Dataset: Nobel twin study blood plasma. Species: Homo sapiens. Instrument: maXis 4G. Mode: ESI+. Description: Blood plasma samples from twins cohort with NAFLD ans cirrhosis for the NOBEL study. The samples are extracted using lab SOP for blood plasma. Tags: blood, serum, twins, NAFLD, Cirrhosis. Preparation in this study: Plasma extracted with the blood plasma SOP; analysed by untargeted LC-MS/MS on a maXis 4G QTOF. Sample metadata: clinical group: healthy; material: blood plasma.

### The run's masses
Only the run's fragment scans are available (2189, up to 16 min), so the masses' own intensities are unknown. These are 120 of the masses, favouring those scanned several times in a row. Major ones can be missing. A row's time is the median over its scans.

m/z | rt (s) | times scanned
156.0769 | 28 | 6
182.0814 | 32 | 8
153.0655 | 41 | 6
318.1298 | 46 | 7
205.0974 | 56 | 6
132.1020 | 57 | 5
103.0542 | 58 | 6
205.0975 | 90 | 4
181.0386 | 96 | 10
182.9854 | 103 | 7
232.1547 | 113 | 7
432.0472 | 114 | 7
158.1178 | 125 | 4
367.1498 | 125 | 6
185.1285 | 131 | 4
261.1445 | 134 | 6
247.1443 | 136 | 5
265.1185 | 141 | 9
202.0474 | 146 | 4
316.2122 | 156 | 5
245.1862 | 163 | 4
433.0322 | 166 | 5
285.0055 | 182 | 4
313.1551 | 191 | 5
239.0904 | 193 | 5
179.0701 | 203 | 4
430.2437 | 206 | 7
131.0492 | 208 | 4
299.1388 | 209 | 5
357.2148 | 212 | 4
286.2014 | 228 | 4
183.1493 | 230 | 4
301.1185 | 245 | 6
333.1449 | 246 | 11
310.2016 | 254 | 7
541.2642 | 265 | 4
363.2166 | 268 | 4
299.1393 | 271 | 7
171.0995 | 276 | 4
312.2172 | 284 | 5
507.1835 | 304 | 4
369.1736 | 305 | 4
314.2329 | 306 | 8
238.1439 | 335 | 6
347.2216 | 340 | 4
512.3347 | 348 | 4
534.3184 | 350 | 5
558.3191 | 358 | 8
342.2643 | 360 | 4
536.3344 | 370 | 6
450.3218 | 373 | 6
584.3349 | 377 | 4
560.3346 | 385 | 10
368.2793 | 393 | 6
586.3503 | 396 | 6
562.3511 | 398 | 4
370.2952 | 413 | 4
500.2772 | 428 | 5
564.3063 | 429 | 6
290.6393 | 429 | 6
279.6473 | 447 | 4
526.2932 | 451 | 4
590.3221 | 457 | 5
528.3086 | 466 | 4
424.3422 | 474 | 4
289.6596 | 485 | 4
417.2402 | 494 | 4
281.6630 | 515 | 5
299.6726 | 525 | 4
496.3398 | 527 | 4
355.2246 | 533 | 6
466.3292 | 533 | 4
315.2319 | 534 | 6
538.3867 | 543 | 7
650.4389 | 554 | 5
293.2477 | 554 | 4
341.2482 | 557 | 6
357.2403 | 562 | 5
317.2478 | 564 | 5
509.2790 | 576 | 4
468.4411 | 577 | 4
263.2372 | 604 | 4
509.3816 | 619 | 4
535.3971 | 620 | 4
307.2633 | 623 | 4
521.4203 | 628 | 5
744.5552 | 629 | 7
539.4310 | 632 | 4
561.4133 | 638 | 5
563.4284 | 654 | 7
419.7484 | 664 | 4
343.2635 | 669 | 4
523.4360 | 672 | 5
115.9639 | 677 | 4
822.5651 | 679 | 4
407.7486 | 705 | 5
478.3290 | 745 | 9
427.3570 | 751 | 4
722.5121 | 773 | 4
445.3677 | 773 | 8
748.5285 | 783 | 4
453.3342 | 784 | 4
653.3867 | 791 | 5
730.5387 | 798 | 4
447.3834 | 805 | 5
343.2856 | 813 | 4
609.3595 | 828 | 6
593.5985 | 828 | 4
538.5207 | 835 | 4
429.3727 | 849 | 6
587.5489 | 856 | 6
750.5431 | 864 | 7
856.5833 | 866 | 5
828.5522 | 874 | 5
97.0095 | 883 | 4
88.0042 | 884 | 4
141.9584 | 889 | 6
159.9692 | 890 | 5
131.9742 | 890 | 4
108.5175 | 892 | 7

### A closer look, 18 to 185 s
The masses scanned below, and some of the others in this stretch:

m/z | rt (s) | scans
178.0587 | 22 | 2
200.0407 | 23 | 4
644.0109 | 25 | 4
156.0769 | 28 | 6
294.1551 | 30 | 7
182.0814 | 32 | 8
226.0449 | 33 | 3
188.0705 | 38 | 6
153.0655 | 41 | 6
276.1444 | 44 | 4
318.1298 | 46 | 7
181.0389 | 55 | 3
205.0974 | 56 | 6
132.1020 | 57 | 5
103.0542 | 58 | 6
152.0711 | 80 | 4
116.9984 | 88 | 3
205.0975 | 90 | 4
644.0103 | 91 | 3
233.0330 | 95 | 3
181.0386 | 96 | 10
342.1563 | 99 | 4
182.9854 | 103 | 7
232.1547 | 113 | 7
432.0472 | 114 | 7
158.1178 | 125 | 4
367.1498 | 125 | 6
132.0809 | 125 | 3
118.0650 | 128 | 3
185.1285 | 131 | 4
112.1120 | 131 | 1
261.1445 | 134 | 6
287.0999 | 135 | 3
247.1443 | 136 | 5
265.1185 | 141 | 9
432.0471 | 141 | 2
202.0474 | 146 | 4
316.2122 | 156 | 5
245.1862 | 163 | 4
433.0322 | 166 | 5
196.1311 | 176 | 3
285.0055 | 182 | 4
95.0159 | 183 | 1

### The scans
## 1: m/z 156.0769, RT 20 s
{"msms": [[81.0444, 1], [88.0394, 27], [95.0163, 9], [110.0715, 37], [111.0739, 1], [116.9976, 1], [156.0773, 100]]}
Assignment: [M+H]+ of C6H9N3O2; best candidate, uncertain: 3-(1-Pyrazolyl)-alanine, NC(Cn1cccn1)C(=O)O. (p = 0.57). Class: Carboxylic acids and derivatives.
Ranked candidates for C6H9N3O2 [M+H]+:
  3-(1-Pyrazolyl)-alanine, NC(Cn1cccn1)C(=O)O: 0.57
  other: 0.43
Peak formulas, by exact mass:
  88.0394 = C3H6NO2+ loss of C3H4N2
  110.0715 = C5H8N3+ loss of CH2O2
  156.0773 = C6H10N3O2+ precursor

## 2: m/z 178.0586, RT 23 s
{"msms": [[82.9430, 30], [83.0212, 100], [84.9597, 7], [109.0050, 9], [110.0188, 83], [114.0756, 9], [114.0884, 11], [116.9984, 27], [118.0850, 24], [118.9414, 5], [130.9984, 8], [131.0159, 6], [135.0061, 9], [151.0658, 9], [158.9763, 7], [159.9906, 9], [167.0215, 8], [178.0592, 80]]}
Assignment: Composition C6H9N3NaO2+; not identified further. This ion alone may not settle the call.

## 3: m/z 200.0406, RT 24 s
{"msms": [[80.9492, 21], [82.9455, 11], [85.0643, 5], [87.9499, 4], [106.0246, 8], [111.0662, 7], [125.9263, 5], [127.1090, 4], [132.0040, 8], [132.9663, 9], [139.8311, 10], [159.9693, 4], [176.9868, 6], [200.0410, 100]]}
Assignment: Reads as inorganic or metal-containing ion. (p = 0.65)

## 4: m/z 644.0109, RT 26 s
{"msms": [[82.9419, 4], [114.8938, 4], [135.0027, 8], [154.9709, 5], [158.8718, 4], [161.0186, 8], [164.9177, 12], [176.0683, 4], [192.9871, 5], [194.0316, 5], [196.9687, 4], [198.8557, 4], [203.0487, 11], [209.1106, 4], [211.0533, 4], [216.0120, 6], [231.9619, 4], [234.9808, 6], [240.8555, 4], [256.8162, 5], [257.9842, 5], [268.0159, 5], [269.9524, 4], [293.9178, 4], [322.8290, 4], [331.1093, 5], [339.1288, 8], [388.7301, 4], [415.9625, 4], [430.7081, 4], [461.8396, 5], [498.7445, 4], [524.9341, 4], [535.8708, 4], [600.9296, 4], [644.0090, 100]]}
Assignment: Reads as inorganic or metal-containing ion. (p = 0.65)

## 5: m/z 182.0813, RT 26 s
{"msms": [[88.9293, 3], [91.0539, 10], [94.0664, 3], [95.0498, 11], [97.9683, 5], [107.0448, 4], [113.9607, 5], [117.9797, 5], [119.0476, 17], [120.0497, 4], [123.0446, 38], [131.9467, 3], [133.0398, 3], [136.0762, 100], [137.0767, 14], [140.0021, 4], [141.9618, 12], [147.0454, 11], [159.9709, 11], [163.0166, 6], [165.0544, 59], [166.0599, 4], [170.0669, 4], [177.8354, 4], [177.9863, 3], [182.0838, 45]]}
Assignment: Best structure, with high confidence: Tyrosine, NC(Cc1ccc(O)cc1)C(=O)O (C9H11NO3, [M+H]+). (p = 0.91). Class: Carboxylic acids and derivatives. A better scan would help confirm this.
Ranked candidates for C9H11NO3 [M+H]+:
  Tyrosine, NC(Cc1ccc(O)cc1)C(=O)O: 0.91
  other: 0.09
Peak formulas, by exact mass:
  91.0539 = C7H7+ benzyl/tropylium
  95.0498 = C6H7O+ from *c1ccc(O)cc1
  123.0446 = C7H7O2+ loss of C2H5NO
  136.0762 = C8H10NO+ tyrosine immonium
  165.0544 = C9H9O3+ loss of NH3

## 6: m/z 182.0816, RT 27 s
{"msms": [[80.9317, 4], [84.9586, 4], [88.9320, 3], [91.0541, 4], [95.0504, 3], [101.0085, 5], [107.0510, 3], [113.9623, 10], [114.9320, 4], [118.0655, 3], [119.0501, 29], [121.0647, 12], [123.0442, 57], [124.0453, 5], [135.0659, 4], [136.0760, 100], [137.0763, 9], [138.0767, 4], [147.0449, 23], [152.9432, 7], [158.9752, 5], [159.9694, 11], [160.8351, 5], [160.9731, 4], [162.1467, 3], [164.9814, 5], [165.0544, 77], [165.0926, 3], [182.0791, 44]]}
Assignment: Best structure, with high confidence: Tyrosine, NC(Cc1ccc(O)cc1)C(=O)O (C9H11NO3, [M+H]+). (p = 0.91). Class: Carboxylic acids and derivatives. A better scan would help confirm this.
Ranked candidates for C9H11NO3 [M+H]+:
  Tyrosine, NC(Cc1ccc(O)cc1)C(=O)O: 0.91
  other: 0.09
Peak formulas, by exact mass:
  121.0647 = C8H9O+ loss of CH3NO2
  123.0442 = C7H7O2+ loss of C2H5NO
  136.0760 = C8H10NO+ tyrosine immonium
  147.0449 = C9H7O2+ loss of H2O + NH3
  165.0544 = C9H9O3+ loss of NH3
  182.0791 = C9H12NO3+ precursor

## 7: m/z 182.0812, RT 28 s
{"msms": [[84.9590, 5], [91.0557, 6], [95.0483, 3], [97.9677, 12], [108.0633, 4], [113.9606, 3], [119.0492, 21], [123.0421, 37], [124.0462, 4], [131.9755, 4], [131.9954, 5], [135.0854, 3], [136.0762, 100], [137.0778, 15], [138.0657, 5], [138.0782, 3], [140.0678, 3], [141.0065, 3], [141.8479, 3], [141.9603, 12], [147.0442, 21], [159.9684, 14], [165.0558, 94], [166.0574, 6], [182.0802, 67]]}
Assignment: Composition C9H12NO3+; not identified further. A better scan would help confirm this.

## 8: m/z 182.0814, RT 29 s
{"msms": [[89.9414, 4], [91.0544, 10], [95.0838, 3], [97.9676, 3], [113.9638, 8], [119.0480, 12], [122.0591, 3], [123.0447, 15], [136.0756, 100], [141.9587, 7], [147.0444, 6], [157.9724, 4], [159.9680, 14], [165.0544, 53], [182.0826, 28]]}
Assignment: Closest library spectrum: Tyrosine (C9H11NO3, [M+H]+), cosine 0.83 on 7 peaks; too weak to name it. Ranked ion formulas (unconfirmed): C9H12NO3+ 0.87. If right, neutral C9H11NO3, [M+H]+. Under C9H12NO3+: assigned product ions: 165.0544 C9H9O3+, 147.0444 C9H7O2+, 136.0756 C8H10NO+, 123.0447 C7H7O2+, 91.0544 C7H7+. Neutral losses: NH3 to 165.0544, CH2O2 to 136.0756.

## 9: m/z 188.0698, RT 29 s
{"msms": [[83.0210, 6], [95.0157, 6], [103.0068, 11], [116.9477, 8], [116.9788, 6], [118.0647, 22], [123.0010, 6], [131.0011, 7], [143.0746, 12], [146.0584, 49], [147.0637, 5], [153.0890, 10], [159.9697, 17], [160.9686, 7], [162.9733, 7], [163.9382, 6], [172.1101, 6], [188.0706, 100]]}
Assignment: Composition C11H10NO2+; not identified further. A better scan would help confirm this.

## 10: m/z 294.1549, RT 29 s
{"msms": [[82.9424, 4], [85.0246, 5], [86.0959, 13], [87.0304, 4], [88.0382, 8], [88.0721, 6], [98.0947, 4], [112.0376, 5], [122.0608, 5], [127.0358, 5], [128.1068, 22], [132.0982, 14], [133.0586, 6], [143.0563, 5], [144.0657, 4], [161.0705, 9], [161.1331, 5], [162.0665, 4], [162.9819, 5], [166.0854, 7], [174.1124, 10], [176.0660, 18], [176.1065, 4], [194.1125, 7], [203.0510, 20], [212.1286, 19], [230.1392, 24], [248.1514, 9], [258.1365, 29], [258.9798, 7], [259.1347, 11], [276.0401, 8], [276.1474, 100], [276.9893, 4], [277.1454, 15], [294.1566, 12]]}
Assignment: Likely formula C12H23NO7 ([M+H]+, ion C12H24NO7+).

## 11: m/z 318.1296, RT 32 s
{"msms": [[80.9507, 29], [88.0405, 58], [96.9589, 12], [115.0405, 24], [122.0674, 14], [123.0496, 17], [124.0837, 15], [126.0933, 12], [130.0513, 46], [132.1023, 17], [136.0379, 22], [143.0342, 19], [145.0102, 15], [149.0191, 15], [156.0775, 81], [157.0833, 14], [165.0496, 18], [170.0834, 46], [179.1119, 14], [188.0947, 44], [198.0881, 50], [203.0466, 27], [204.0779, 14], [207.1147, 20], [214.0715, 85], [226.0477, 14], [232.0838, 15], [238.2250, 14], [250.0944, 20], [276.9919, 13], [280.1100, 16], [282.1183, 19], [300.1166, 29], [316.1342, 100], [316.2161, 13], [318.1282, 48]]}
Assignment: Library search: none. No formula scored well. Neutral losses: C6H10O5 to 156.0775. Small ions: 143.0342 C6H7O4+, 132.1023 C6H14NO2+.

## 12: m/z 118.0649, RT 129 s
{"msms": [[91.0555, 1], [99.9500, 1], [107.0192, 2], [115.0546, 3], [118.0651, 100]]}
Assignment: Composition C8H8N+; not identified further. A better scan would help confirm this.

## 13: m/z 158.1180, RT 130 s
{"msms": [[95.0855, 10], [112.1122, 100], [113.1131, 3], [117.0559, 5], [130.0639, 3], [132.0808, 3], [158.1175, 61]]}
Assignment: Composition C8H16NO2+; not identified further. A better scan would help confirm this. (p = 0.97).
Ranked candidates for C8H15NO2 [M+H]+:
  NC(C(=O)O)C1CCCCC1: 0.10
  other: 0.90
Peak formulas, by exact mass:
  95.0855 = C7H11+ loss of CH5NO2
  112.1122 = C7H14N+ loss of CH2O2
  158.1175 = C8H16NO2+ precursor

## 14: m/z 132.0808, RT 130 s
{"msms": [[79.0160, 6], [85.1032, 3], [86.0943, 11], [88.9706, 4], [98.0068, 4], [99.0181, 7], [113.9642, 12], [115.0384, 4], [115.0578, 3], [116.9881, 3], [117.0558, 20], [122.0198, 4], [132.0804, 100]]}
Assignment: Composition C9H10N+; not identified further. A better scan would help confirm this.

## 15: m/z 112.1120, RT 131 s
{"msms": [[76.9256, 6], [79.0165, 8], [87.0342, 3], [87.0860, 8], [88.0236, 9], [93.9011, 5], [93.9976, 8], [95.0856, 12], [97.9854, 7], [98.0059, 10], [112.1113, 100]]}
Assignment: Composition C7H14N+; not identified further.

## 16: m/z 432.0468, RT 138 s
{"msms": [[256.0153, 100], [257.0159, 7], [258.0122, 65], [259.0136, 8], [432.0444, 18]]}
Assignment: Ion formula probably C15H16Cl2N5O6+. (p = 0.59).
Ranked candidates:
  Nc1nnc(-c2cccc(Cl)c2Cl)c(NC2OC(C(=O)O)C(O)C(O)C2O)n1 as [M+H]+: 0.07
  Nc1nc(N)[n+](C2OC(C(=O)O)C(O)C(O)C2O)nc1-c1cccc(Cl)c1Cl as [M]+: 0.04
  other: 0.89
Peak formulas, by exact mass:
  256.0153 = C9H8Cl2N5+
  432.0444 = C15H16Cl2N5O6+ precursor

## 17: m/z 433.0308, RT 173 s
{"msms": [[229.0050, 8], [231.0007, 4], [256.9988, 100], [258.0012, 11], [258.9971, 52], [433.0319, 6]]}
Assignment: Likely formula C15H14Cl2N4O7 ([M+H]+, ion C15H15Cl2N4O7+). (p = 0.74).
Ranked candidates for C15H14Cl2N4O7 [M+H]+:
  Nc1nc(=O)c(-c2cccc(Cl)c2Cl)nn1C1OC(C(=O)O)C(O)C(O)C1O: 0.11
  Nc1nnc(-c2cccc(Cl)c2Cl)c(=O)n1C1OC(C(=O)O)C(O)C(O)C1O (in silico): 0.04
  other: 0.85
Peak formulas, by exact mass:
  256.9988 = C9H7Cl2N4O+
  433.0319 = C15H15Cl2N4O7+ precursor

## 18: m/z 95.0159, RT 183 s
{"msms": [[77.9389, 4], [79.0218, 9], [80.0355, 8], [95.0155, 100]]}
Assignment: Ion formula probably C2H7O2S+. Possibly formed in the source.

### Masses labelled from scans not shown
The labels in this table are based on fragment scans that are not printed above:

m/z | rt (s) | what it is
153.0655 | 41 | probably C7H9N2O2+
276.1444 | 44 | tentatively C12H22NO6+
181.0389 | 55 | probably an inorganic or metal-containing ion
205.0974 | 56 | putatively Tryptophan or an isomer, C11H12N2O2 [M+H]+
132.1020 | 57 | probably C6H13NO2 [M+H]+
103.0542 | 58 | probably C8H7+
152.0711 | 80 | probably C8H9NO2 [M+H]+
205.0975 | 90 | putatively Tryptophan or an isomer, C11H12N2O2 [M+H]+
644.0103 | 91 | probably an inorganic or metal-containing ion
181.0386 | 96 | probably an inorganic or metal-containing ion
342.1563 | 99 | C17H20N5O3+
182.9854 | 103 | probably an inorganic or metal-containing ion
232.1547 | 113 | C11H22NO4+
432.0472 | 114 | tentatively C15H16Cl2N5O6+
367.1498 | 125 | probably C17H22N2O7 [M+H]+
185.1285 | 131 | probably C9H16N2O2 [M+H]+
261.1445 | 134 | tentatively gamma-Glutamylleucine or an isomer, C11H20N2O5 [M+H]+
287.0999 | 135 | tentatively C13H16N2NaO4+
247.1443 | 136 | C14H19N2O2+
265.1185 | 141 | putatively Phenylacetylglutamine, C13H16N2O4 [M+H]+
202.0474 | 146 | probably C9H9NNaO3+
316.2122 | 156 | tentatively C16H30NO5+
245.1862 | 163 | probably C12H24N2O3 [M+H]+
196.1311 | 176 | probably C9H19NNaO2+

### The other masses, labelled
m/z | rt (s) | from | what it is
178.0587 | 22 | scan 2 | probably C6H9N3NaO2+
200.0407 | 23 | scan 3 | probably an inorganic or metal-containing ion
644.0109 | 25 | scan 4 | probably an inorganic or metal-containing ion
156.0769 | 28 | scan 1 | tentatively 3-(1-Pyrazolyl)-alanine, C6H9N3O2 [M+H]+
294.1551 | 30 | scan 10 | probably C12H23NO7 [M+H]+
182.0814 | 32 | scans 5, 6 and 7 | likely Tyrosine, C9H11NO3 [M+H]+
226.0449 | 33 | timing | probably [M+2Na-H]+ of the molecule that gives 182.0814 (likely Tyrosine)
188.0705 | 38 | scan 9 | probably C11H10NO2+
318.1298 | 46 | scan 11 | no label
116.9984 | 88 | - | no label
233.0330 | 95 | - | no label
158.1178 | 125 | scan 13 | probably C8H16NO2+
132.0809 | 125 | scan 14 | probably C9H10N+
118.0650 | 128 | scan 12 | probably C8H8N+
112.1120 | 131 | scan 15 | probably C7H14N+
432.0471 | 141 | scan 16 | tentatively C15H16Cl2N5O6+
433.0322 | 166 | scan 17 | probably C15H14Cl2N4O7 [M+H]+
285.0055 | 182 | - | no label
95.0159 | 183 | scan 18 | tentatively C2H7O2S+

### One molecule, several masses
- At 32 s, 2 masses probably come from one molecule, likely Tyrosine (C9H11NO3): 182.0814 [M+H]+ and 226.0449 [M+2Na-H]+.